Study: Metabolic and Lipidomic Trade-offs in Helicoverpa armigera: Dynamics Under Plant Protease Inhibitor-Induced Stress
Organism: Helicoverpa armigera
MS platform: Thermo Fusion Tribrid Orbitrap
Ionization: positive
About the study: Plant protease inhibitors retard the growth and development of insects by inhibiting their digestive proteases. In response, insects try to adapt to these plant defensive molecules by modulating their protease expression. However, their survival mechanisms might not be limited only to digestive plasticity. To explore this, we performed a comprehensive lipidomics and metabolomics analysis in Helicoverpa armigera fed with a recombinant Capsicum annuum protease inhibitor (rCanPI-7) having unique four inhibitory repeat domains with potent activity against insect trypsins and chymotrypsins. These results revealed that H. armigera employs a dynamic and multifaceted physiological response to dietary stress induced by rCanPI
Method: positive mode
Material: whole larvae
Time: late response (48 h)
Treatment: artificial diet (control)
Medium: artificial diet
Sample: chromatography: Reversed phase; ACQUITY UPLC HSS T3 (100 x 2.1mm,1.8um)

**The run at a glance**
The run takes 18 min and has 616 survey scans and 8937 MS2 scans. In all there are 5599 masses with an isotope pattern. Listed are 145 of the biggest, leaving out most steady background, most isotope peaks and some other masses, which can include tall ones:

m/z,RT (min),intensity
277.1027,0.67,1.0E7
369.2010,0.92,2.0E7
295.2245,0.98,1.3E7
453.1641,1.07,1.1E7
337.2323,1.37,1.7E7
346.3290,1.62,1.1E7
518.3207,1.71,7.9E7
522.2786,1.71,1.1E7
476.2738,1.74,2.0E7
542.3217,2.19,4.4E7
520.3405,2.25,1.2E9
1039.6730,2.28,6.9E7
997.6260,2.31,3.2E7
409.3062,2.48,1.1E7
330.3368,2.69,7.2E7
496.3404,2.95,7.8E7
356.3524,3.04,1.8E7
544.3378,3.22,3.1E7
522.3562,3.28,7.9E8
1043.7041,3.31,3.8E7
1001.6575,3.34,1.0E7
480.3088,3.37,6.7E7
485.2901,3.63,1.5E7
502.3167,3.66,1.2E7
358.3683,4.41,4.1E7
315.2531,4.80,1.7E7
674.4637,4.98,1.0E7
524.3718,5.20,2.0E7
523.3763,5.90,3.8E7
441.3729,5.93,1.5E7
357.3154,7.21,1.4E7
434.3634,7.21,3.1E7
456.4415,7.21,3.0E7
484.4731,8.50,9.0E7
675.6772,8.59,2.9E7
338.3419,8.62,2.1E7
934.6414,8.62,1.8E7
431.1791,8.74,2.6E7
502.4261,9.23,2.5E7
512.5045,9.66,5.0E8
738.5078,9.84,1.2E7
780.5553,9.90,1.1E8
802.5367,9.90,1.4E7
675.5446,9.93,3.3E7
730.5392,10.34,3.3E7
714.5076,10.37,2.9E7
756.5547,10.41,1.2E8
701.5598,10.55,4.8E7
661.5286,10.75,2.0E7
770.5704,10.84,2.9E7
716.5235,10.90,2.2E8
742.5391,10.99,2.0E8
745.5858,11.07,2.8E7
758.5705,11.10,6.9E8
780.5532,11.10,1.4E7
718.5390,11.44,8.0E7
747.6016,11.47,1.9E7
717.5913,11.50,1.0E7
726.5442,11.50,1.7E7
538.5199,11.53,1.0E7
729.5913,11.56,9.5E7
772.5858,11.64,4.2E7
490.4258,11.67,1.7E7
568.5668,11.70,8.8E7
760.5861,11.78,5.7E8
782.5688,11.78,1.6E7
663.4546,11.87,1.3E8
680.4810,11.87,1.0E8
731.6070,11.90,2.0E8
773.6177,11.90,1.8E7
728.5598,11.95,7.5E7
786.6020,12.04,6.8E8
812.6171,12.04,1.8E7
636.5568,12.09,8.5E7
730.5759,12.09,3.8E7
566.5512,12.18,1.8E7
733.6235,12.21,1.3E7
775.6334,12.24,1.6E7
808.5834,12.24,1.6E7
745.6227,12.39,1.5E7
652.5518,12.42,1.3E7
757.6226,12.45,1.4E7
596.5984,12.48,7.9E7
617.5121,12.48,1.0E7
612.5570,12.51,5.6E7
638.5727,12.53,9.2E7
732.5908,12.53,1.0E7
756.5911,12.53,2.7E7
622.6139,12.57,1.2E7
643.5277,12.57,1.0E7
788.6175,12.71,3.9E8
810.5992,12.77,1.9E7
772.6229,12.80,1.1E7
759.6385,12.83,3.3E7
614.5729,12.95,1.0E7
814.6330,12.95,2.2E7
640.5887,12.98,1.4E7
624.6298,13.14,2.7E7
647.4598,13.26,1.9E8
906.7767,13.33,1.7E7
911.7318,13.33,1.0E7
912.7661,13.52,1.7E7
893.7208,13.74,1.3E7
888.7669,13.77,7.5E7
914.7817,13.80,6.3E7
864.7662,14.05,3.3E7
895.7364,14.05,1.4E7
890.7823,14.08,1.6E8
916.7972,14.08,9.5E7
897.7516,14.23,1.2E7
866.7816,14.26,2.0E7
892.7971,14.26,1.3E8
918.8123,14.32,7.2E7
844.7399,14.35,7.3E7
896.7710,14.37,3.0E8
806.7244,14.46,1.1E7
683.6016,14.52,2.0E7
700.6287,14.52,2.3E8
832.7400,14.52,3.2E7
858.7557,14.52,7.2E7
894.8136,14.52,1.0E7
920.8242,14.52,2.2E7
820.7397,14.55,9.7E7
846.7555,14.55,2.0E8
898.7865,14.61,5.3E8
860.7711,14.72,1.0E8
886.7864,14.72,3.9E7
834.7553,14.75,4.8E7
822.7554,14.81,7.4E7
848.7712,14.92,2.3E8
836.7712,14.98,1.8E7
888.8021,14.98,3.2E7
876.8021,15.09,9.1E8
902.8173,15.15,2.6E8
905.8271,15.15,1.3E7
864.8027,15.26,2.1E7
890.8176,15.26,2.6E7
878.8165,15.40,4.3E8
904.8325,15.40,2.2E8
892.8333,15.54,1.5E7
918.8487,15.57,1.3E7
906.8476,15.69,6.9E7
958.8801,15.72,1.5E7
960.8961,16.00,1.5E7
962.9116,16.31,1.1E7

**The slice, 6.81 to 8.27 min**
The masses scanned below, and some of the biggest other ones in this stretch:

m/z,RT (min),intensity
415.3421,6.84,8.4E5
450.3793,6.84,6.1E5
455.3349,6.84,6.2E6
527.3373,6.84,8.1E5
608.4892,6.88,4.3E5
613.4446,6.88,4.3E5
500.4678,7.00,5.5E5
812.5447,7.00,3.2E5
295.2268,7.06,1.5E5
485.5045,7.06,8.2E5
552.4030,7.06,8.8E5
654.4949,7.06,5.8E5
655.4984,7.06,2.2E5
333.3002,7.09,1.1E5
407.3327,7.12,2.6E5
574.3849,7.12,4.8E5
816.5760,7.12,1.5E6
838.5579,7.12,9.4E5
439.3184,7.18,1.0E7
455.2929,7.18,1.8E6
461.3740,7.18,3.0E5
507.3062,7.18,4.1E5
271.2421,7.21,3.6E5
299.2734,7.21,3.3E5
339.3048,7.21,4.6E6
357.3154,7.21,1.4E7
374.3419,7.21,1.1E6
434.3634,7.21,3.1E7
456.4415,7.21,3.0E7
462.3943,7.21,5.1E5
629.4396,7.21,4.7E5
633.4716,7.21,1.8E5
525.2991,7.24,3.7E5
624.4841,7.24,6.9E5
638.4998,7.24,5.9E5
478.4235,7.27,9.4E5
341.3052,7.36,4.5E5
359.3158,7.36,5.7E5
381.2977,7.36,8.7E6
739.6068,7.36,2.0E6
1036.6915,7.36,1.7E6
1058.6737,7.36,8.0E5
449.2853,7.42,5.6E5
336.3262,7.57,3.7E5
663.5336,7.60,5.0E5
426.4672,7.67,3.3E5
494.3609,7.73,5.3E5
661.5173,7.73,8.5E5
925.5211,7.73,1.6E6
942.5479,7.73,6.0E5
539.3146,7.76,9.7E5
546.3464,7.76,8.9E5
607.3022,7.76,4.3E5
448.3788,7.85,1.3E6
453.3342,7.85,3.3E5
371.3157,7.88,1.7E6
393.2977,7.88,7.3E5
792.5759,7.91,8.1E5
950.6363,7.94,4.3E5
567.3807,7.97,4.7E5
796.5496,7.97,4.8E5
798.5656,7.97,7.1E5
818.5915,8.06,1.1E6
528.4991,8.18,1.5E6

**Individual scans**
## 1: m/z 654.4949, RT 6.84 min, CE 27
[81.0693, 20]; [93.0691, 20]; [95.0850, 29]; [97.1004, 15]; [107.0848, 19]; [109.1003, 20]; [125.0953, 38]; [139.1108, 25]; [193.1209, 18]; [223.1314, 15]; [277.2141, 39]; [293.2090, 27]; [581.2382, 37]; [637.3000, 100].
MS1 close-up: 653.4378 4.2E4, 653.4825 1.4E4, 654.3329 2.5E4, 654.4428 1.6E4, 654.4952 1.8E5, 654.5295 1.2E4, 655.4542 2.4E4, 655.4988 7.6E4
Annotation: Low-mass fragments fit 139.1108 C9H15O+, 125.0953 C8H13O+, 109.1003 C8H13+, 95.0850 C7H11+, 93.0691 C7H9+.

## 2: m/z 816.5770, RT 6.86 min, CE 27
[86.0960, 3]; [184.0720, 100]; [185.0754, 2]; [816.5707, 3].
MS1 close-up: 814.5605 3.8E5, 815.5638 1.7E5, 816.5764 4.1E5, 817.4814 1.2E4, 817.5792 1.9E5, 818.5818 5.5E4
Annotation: Ion formula probably C44H83NO10P+. Class: Glycerophospholipids.

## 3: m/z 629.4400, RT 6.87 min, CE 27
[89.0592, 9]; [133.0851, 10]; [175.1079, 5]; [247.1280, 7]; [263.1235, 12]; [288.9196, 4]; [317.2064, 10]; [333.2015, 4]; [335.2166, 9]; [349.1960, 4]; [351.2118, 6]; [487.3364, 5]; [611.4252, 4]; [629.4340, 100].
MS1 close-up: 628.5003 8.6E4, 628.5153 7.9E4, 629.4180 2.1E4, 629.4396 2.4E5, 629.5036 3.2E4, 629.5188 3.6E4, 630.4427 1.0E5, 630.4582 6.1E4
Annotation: Losses from the precursor: H2O to 611.4252. Ion formula probably C36H62NaO7+.

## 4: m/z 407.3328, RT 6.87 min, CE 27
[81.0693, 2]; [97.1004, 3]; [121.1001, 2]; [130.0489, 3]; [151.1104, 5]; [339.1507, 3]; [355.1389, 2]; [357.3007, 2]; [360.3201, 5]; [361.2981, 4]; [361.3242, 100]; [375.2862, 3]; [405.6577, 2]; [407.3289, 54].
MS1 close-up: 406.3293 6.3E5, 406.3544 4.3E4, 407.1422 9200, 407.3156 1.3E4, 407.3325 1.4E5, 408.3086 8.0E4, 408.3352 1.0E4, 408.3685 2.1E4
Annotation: Losses from the precursor: CH2O2 to 361.3242. Ion formula probably C23H45NNaO3+. What was isolated is the M+1 isotope of that ion.

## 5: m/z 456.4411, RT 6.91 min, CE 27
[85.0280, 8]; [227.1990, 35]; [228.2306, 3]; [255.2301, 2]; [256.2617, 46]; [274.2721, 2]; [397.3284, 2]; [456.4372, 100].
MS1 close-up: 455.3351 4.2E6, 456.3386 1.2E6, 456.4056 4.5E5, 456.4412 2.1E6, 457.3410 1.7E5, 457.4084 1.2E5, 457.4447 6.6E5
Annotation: Ion formula probably C28H58NO3+.

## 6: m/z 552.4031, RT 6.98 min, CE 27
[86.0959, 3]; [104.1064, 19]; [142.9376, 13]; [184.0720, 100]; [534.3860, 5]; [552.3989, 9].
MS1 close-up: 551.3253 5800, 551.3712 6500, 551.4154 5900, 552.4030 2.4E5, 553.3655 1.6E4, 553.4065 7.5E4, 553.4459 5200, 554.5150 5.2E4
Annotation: lysophosphatidylcholine; LPC 20:0; C28H58NO7P; [M+H]+.

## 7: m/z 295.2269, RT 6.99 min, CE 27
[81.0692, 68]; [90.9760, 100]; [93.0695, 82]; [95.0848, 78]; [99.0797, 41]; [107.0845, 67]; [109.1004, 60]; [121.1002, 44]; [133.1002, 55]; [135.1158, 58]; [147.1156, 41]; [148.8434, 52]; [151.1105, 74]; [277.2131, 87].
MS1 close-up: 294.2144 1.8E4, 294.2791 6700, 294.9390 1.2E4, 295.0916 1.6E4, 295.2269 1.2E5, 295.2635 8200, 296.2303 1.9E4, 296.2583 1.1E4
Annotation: Ion formula C18H31O3+; adduct and structure open.

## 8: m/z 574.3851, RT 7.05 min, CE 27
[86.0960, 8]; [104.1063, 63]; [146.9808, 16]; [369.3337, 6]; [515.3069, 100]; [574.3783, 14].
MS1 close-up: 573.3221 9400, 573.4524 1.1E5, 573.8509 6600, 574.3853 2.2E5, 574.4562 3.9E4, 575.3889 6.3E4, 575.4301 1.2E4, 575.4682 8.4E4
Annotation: Elutes with scan 6, and the two masses fit one molecule, C28H58NO7P, as [M+H]+ there and [M+Na]+ here. That would make the ion C28H58NNaO7P+.

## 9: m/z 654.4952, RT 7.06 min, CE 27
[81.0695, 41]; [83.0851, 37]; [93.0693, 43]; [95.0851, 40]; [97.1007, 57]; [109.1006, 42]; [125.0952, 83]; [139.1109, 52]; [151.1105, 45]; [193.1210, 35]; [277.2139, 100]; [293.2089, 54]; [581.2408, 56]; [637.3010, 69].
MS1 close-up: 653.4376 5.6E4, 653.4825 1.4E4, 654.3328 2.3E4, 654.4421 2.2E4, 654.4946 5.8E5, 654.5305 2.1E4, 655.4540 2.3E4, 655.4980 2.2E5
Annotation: Low-mass fragments fit 139.1109 C9H15O+, 125.0952 C8H13O+, 109.1006 C8H13+, 97.1007 C7H13+, 93.0693 C7H9+.

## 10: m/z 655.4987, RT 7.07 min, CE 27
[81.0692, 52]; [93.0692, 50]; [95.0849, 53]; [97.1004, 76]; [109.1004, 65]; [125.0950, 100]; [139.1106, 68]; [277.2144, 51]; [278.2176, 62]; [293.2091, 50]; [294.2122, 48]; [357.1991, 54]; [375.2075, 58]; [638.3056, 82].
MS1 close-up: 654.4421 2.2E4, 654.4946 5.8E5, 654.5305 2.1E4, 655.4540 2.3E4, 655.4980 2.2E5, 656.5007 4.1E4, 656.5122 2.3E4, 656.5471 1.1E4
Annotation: Low-mass fragments fit 139.1106 C9H15O+, 125.0950 C8H13O+, 109.1004 C8H13+, 97.1004 C7H13+, 95.0849 C7H11+.

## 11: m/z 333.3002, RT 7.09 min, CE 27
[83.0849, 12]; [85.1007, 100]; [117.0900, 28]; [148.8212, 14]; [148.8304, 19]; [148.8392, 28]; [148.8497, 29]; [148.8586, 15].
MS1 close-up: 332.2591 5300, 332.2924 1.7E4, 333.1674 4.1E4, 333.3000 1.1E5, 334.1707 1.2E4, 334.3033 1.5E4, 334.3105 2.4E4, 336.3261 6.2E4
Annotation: Ion formula probably C19H41O4+.
Possible structures for C19H40O4 [M+H]+ (probability): 2-[2-(2-tridecoxyethoxy)ethoxy]ethanol, CCCCCCCCCCCCCOCCOCCOCCO, p=0.09; 1-[1-(1-decoxypropan-2-yloxy)propan-2-yloxy]propan-2-ol, CCCCCCCCCCOCC(C)OCC(C)OCC(C)O, p=0.09; other, p=0.82

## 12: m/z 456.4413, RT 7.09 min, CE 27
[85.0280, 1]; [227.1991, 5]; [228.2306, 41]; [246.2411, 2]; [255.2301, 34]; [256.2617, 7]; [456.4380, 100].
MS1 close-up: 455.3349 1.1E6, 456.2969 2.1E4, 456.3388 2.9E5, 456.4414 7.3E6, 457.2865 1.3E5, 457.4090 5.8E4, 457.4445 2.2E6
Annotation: Ion formula probably C28H58NO3+.

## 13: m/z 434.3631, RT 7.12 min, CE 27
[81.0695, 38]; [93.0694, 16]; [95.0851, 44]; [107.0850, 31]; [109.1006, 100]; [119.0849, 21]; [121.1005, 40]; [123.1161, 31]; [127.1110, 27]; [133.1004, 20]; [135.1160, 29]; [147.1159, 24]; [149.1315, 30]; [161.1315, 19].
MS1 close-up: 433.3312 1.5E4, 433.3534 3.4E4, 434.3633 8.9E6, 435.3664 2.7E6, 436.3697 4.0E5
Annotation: Peaks explained: 121.1005 C9H13+, 109.1006 C8H13+, 95.0851 C7H11+, 81.0695 C6H9+. C27H48NO3+; most likely C27H44O3 as [M+NH4]+. No structure assigned. Class: Prenol lipids.
Possible structures for C27H44O3 [M+NH4]+ (probability): Secalciferol, C=C1CCC(O)CC1=CC=C1CCCC2(C)C1CCC2C(C)CCC(O)C(C)(C)O, p=0.11; other, p=0.89

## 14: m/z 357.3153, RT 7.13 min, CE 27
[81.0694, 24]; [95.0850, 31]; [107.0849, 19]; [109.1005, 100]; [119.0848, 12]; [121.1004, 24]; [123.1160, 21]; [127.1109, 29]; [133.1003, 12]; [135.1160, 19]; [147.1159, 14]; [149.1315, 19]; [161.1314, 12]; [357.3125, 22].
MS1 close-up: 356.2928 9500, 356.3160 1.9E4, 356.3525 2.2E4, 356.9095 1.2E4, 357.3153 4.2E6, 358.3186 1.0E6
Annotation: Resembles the [M+H-H2O]+ spectrum of 24(S)-hydroxycholesterol (CC(C)C(O)CCC(C)C1CCC2C3CC=C4CC(O)CCC4(C)C3CCC12C, m/z 385.3465); the precursor differs by -C2H4. That gives C25H41O+. The formula is firmer than the structure.

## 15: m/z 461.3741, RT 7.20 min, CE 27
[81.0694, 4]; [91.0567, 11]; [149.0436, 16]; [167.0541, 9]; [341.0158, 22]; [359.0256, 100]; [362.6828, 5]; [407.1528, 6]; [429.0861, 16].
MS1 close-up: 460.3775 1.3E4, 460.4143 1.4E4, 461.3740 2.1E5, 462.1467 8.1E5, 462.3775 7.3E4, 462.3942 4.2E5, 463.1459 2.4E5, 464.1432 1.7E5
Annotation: Likely siloxane background ion.

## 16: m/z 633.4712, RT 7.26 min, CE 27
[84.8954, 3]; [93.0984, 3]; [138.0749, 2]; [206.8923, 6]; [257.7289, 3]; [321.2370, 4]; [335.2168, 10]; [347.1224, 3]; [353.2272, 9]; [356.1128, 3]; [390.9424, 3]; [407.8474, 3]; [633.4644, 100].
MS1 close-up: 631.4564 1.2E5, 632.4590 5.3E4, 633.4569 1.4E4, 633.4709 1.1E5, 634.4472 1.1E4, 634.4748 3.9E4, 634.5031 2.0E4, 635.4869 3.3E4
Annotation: Ion formula probably C36H66NaO7+. A better scan would help confirm this.

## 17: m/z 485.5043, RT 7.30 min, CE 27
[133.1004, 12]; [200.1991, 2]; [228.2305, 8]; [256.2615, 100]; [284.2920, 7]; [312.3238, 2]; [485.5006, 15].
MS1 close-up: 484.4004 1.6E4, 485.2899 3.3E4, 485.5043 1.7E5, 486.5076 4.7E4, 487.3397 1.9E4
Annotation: Peaks explained: 256.2615 C16H34NO+, 133.1004 C10H13+. Ion C30H65N2O2+; neutral C30H64N2O2, RDBE 0; structure open.

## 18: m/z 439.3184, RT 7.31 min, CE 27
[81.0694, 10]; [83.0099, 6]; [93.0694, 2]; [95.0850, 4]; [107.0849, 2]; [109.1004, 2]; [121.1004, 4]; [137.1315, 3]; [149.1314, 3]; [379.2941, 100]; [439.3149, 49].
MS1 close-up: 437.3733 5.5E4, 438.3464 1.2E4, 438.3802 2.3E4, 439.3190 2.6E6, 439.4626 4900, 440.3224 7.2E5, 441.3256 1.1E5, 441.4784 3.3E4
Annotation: Appears at about the same time as scan 13, and together they fit one molecule, C27H44O3, as [M+NH4]+ there and [M+Na]+ here. So this ion is probably C27H44NaO3+.
Possible structures for C27H44O3 [M+Na]+ (probability): CC(=O)OCC=C(C)CCC=C(C)CCC(=O)C(C)CCC=C(C)CCC=C(C)C, p=0.20; CC(=O)OCC=C(C)CCC=C(C)C(O)CC=C(C)CCC=C(C)CCC=C(C)C, p=0.05; other, p=0.75

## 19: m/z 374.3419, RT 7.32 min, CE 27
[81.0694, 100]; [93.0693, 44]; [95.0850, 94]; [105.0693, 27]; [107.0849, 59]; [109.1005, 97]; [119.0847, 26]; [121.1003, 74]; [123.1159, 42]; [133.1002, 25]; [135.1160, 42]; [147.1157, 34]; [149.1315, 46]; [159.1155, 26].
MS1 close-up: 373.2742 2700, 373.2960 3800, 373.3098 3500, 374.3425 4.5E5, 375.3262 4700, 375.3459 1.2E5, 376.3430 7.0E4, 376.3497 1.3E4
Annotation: Comes out with scan 14, and the two masses fit one molecule, C25H40O, as [M+H]+ there and [M+NH4]+ here. That would make the ion C25H44NO+.

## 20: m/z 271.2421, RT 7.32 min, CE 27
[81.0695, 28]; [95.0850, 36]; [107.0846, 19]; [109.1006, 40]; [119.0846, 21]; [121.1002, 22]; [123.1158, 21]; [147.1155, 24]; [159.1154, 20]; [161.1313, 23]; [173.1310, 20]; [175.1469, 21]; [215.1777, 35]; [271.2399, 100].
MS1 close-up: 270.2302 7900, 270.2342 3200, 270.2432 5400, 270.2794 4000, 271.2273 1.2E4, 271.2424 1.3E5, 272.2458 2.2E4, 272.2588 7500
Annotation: Peaks explained: 215.1777 C16H23+, 109.1006 C8H13+, 95.0850 C7H11+, 81.0695 C6H9+. Ion formula C20H31+; adduct and structure open.

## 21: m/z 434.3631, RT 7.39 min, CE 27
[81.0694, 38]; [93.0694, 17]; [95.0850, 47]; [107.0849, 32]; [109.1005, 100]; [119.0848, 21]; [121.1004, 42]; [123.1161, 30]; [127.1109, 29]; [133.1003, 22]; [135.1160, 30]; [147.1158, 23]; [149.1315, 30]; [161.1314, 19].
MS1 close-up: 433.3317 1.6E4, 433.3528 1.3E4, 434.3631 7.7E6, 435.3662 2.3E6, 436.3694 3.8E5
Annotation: Assigned ions: 135.1160 C10H15+, 121.1004 C9H13+, 109.1005 C8H13+, 107.0849 C8H11+, 95.0850 C7H11+, 81.0694 C6H9+. C27H48NO3+; most likely C27H44O3 as [M+NH4]+. No structure assigned. Class: Prenol lipids.
Possible structures for C27H44O3 [M+NH4]+ (probability): Secalciferol, C=C1CCC(O)CC1=CC=C1CCCC2(C)C1CCC2C(C)CCC(O)C(C)(C)O, p=0.11; other, p=0.89

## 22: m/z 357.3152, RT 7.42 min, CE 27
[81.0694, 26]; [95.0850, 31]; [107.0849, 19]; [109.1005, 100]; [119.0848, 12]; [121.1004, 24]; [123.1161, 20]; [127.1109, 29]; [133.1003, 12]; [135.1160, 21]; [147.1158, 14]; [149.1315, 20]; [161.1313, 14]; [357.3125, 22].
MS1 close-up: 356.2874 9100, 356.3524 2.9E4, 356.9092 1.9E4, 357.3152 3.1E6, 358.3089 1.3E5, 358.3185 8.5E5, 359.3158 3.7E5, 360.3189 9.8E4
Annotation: Peaks explained: 135.1160 C10H15+, 127.1109 C8H15O+, 121.1004 C9H13+, 109.1005 C8H13+, 95.0850 C7H11+, 81.0694 C6H9+. Level 3: related to the [M+H-H2O]+ ion of 24(S)-hydroxycholesterol, CC(C)C(O)CCC(C)C1CCC2C3CC=C4CC(O)CCC4(C)C3CCC12C, with -C2H4 (-28.0313 Da). That gives C25H41O+. Treat the relationship as a lead only.

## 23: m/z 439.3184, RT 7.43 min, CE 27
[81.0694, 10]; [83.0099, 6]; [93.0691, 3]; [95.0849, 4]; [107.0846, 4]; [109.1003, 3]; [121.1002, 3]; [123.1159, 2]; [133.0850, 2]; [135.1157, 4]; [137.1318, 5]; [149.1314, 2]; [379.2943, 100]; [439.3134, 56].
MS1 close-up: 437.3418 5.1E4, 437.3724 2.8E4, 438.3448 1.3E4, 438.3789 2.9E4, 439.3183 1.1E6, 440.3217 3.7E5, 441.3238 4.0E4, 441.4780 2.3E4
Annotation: This mass peaks at the same time as that of scan 13, and the two masses fit one molecule, C27H44O3, as [M+NH4]+ there and [M+Na]+ here. The ion is then C27H44NaO3+.
Possible structures for C27H44O3 [M+Na]+ (probability): CC(=O)OCC=C(C)CCC=C(C)CCC(=O)C(C)CCC=C(C)CCC=C(C)C, p=0.20; CC(=O)OCC=C(C)CCC=C(C)C(O)CC=C(C)CCC=C(C)CCC=C(C)C, p=0.05; other, p=0.75

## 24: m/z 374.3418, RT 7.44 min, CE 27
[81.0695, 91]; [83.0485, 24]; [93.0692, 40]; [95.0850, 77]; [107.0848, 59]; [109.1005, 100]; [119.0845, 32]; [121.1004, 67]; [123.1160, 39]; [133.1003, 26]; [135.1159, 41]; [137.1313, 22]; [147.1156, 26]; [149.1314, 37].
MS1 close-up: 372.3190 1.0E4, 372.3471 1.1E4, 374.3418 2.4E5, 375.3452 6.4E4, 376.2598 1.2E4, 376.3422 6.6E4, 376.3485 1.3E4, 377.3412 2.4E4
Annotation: This mass peaks at the same time as that of scan 14, and together they fit one molecule, C25H40O, as [M+H]+ there and [M+NH4]+ here. The ion is then C25H44NO+.

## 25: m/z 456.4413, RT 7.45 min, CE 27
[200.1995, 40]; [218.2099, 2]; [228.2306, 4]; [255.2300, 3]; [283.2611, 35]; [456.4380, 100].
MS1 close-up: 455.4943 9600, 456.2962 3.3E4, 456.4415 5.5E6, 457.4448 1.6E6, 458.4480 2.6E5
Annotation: Fragments: 283.2611 C18H35O2+, 255.2300 C16H31O2+, 228.2306 C14H30NO+, 200.1995 C12H26NO+. C28H58NO3+ fits the precursor's mass; [M+H]+ of C28H57NO3. Structure not assigned.

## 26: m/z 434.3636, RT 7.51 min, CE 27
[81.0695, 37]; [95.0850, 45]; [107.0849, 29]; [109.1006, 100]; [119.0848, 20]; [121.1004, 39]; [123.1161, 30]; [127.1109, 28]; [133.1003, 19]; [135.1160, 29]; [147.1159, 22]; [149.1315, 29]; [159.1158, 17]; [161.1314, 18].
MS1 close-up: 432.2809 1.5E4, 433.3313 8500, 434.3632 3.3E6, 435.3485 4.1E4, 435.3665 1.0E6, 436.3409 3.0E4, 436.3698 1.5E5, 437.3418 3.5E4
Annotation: C27H48NO3+; most likely C27H44O3 as [M+NH4]+. No structure assigned. Class: Prenol lipids.
Possible structures for C27H44O3 [M+NH4]+ (probability): Secalciferol, C=C1CCC(O)CC1=CC=C1CCCC2(C)C1CCC2C(C)CCC(O)C(C)(C)O, p=0.11; other, p=0.89

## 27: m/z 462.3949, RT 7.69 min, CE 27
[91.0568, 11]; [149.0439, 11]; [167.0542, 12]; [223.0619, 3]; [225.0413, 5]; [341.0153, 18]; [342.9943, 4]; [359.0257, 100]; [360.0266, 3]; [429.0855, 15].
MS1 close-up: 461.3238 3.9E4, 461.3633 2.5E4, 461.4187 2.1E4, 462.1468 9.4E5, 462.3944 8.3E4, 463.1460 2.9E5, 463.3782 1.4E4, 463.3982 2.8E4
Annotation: Likely siloxane background ion. The spectrum may be mixed.

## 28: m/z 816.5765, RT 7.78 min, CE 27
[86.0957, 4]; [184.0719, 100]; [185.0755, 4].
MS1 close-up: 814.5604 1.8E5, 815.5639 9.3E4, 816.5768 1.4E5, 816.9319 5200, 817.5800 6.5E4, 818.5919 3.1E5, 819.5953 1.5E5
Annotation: Ion formula probably C44H83NO10P+. Class: Glycerophospholipids.

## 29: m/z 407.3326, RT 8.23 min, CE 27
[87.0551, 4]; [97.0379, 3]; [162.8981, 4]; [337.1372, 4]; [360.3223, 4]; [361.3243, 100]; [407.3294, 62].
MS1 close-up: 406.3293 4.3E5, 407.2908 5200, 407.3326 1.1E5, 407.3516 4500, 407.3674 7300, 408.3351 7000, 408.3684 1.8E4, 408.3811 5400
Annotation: Losses from the precursor: CH2O2 to 361.3243. Ion formula probably C23H45NNaO3+. What was isolated is the M+1 isotope of that ion.

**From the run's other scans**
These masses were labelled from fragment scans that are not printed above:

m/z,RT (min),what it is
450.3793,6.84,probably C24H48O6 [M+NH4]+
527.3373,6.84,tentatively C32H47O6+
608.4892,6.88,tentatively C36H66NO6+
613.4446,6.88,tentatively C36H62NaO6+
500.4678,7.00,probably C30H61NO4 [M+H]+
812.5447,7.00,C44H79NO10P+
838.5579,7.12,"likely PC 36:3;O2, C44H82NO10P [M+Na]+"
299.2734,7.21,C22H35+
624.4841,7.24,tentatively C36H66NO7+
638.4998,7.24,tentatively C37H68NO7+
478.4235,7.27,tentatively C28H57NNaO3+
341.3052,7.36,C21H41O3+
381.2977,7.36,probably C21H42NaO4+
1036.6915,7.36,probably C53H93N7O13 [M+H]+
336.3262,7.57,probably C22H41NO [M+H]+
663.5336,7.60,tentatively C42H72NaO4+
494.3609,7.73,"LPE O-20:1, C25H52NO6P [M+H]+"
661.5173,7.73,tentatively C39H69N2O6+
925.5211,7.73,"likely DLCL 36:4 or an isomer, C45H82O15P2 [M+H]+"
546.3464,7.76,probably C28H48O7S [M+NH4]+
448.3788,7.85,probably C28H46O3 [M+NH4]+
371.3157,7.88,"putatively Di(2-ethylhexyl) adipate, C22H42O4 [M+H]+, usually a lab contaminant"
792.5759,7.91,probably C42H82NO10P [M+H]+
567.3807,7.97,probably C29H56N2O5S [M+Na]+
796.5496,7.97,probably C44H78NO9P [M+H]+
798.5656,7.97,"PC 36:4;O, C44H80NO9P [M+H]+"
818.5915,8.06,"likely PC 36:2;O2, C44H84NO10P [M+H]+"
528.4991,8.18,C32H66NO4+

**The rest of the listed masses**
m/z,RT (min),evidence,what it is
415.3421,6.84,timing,probably [M+H-H2O]+ of the molecule that gives 450.3793 (C24H48O6)
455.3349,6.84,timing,probably [M+Na]+ of the molecule that gives 450.3793 (C24H48O6)
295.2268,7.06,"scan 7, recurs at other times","C18H31O3+ (perhaps background, or a peak's tail)"
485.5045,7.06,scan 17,C30H65N2O2+
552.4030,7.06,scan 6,"LPC 20:0, C28H58NO7P [M+H]+"
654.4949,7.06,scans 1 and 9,not assigned
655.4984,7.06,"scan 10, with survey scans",probably an isotope peak of 654.4949
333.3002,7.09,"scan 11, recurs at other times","tentatively C19H41O4+ (perhaps background, or a peak's tail)"
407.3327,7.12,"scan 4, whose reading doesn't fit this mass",not assigned
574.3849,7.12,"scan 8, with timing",probably [M+Na]+ of the molecule that gives 552.4030 (LPC 20:0)
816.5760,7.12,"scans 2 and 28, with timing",probably [M+H]+ of the molecule that gives 838.5579 (likely PC 36:3;O2)
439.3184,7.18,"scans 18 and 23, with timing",probably [M+Na]+ of the molecule that gives 434.3634 (C27H44O3)
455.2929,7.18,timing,probably [M+K]+ of the molecule that gives 434.3634 (C27H44O3)
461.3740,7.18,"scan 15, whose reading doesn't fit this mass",not assigned
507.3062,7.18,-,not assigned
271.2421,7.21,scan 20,C20H31+
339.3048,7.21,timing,probably [M+H-H2O]+ of the molecule that gives 374.3419 (C25H40O)
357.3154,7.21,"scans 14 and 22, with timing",probably [M+H]+ of the molecule that gives 374.3419 (C25H40O)
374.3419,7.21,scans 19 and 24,"C25H44NO+, which with 357.3154 and 339.3048 fits [M+NH4]+ of C25H40O"
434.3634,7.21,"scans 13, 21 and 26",probably C27H44O3 [M+NH4]+
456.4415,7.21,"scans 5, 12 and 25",probably C28H57NO3 [M+H]+
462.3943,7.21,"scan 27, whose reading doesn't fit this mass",not assigned
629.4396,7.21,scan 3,tentatively C36H62NaO7+
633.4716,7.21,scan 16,tentatively C36H66NaO7+
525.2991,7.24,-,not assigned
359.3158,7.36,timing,probably [M+H]+ of the molecule that gives 381.2977 (C21H42O4)
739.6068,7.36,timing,probably [2M+Na]+ of the molecule that gives 381.2977 (C21H42O4)
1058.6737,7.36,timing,probably [M+Na]+ of the molecule that gives 1036.6915 (C53H93N7O13)
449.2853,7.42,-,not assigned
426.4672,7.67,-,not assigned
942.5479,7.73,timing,probably [M+NH4]+ of the molecule that gives 925.5211 (likely DLCL 36:4 or an isomer)
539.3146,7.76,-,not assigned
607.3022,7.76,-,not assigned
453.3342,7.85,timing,probably [M+Na]+ of the molecule that gives 448.3788 (C28H46O3)
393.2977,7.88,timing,"probably [M+Na]+ of the molecule that gives 371.3157 (putatively Di(2-ethylhexyl) adipate), usually a lab contaminant"
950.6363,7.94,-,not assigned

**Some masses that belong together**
- At 6.84 min, 3 masses probably come from one molecule, C24H48O6: 450.3793 [M+NH4]+, 455.3349 [M+Na]+ and 415.3421 [M+H-H2O]+.
- At 7.06 min, 2 masses probably come from one molecule, LPC 20:0 (C28H58NO7P): 552.4030 [M+H]+ and 574.3849 [M+Na]+.
- At 7.12 min, 2 masses probably come from one molecule, likely PC 36:3;O2 (C44H82NO10P): 838.5579 [M+Na]+ and 816.5760 [M+H]+.
- At 7.21 min, 3 masses probably come from one molecule, C27H44O3: 434.3634 [M+NH4]+, 439.3184 [M+Na]+ and 455.2929 [M+K]+.
- At 7.21 min, 3 masses probably come from one molecule, C25H40O: 374.3419 [M+NH4]+, 357.3154 [M+H]+ and 339.3048 [M+H-H2O]+.
- At 7.36 min, 2 masses probably come from one molecule, C53H93N7O13: 1036.6915 [M+H]+ and 1058.6737 [M+Na]+.
- At 7.36 min, 3 masses probably come from one molecule, C21H42O4: 381.2977 [M+Na]+, 359.3158 [M+H]+ and 739.6068 [2M+Na]+.
- At 7.73 min, 2 masses probably come from one molecule, likely DLCL 36:4 or an isomer (C45H82O15P2): 925.5211 [M+H]+ and 942.5479 [M+NH4]+.
- At 7.85 min, 2 masses probably come from one molecule, C28H46O3: 448.3788 [M+NH4]+ and 453.3342 [M+Na]+.
- At 7.88 min, 2 masses probably come from one molecule, putatively Di(2-ethylhexyl) adipate (C22H42O4), usually a lab contaminant: 371.3157 [M+H]+ and 393.2977 [M+Na]+.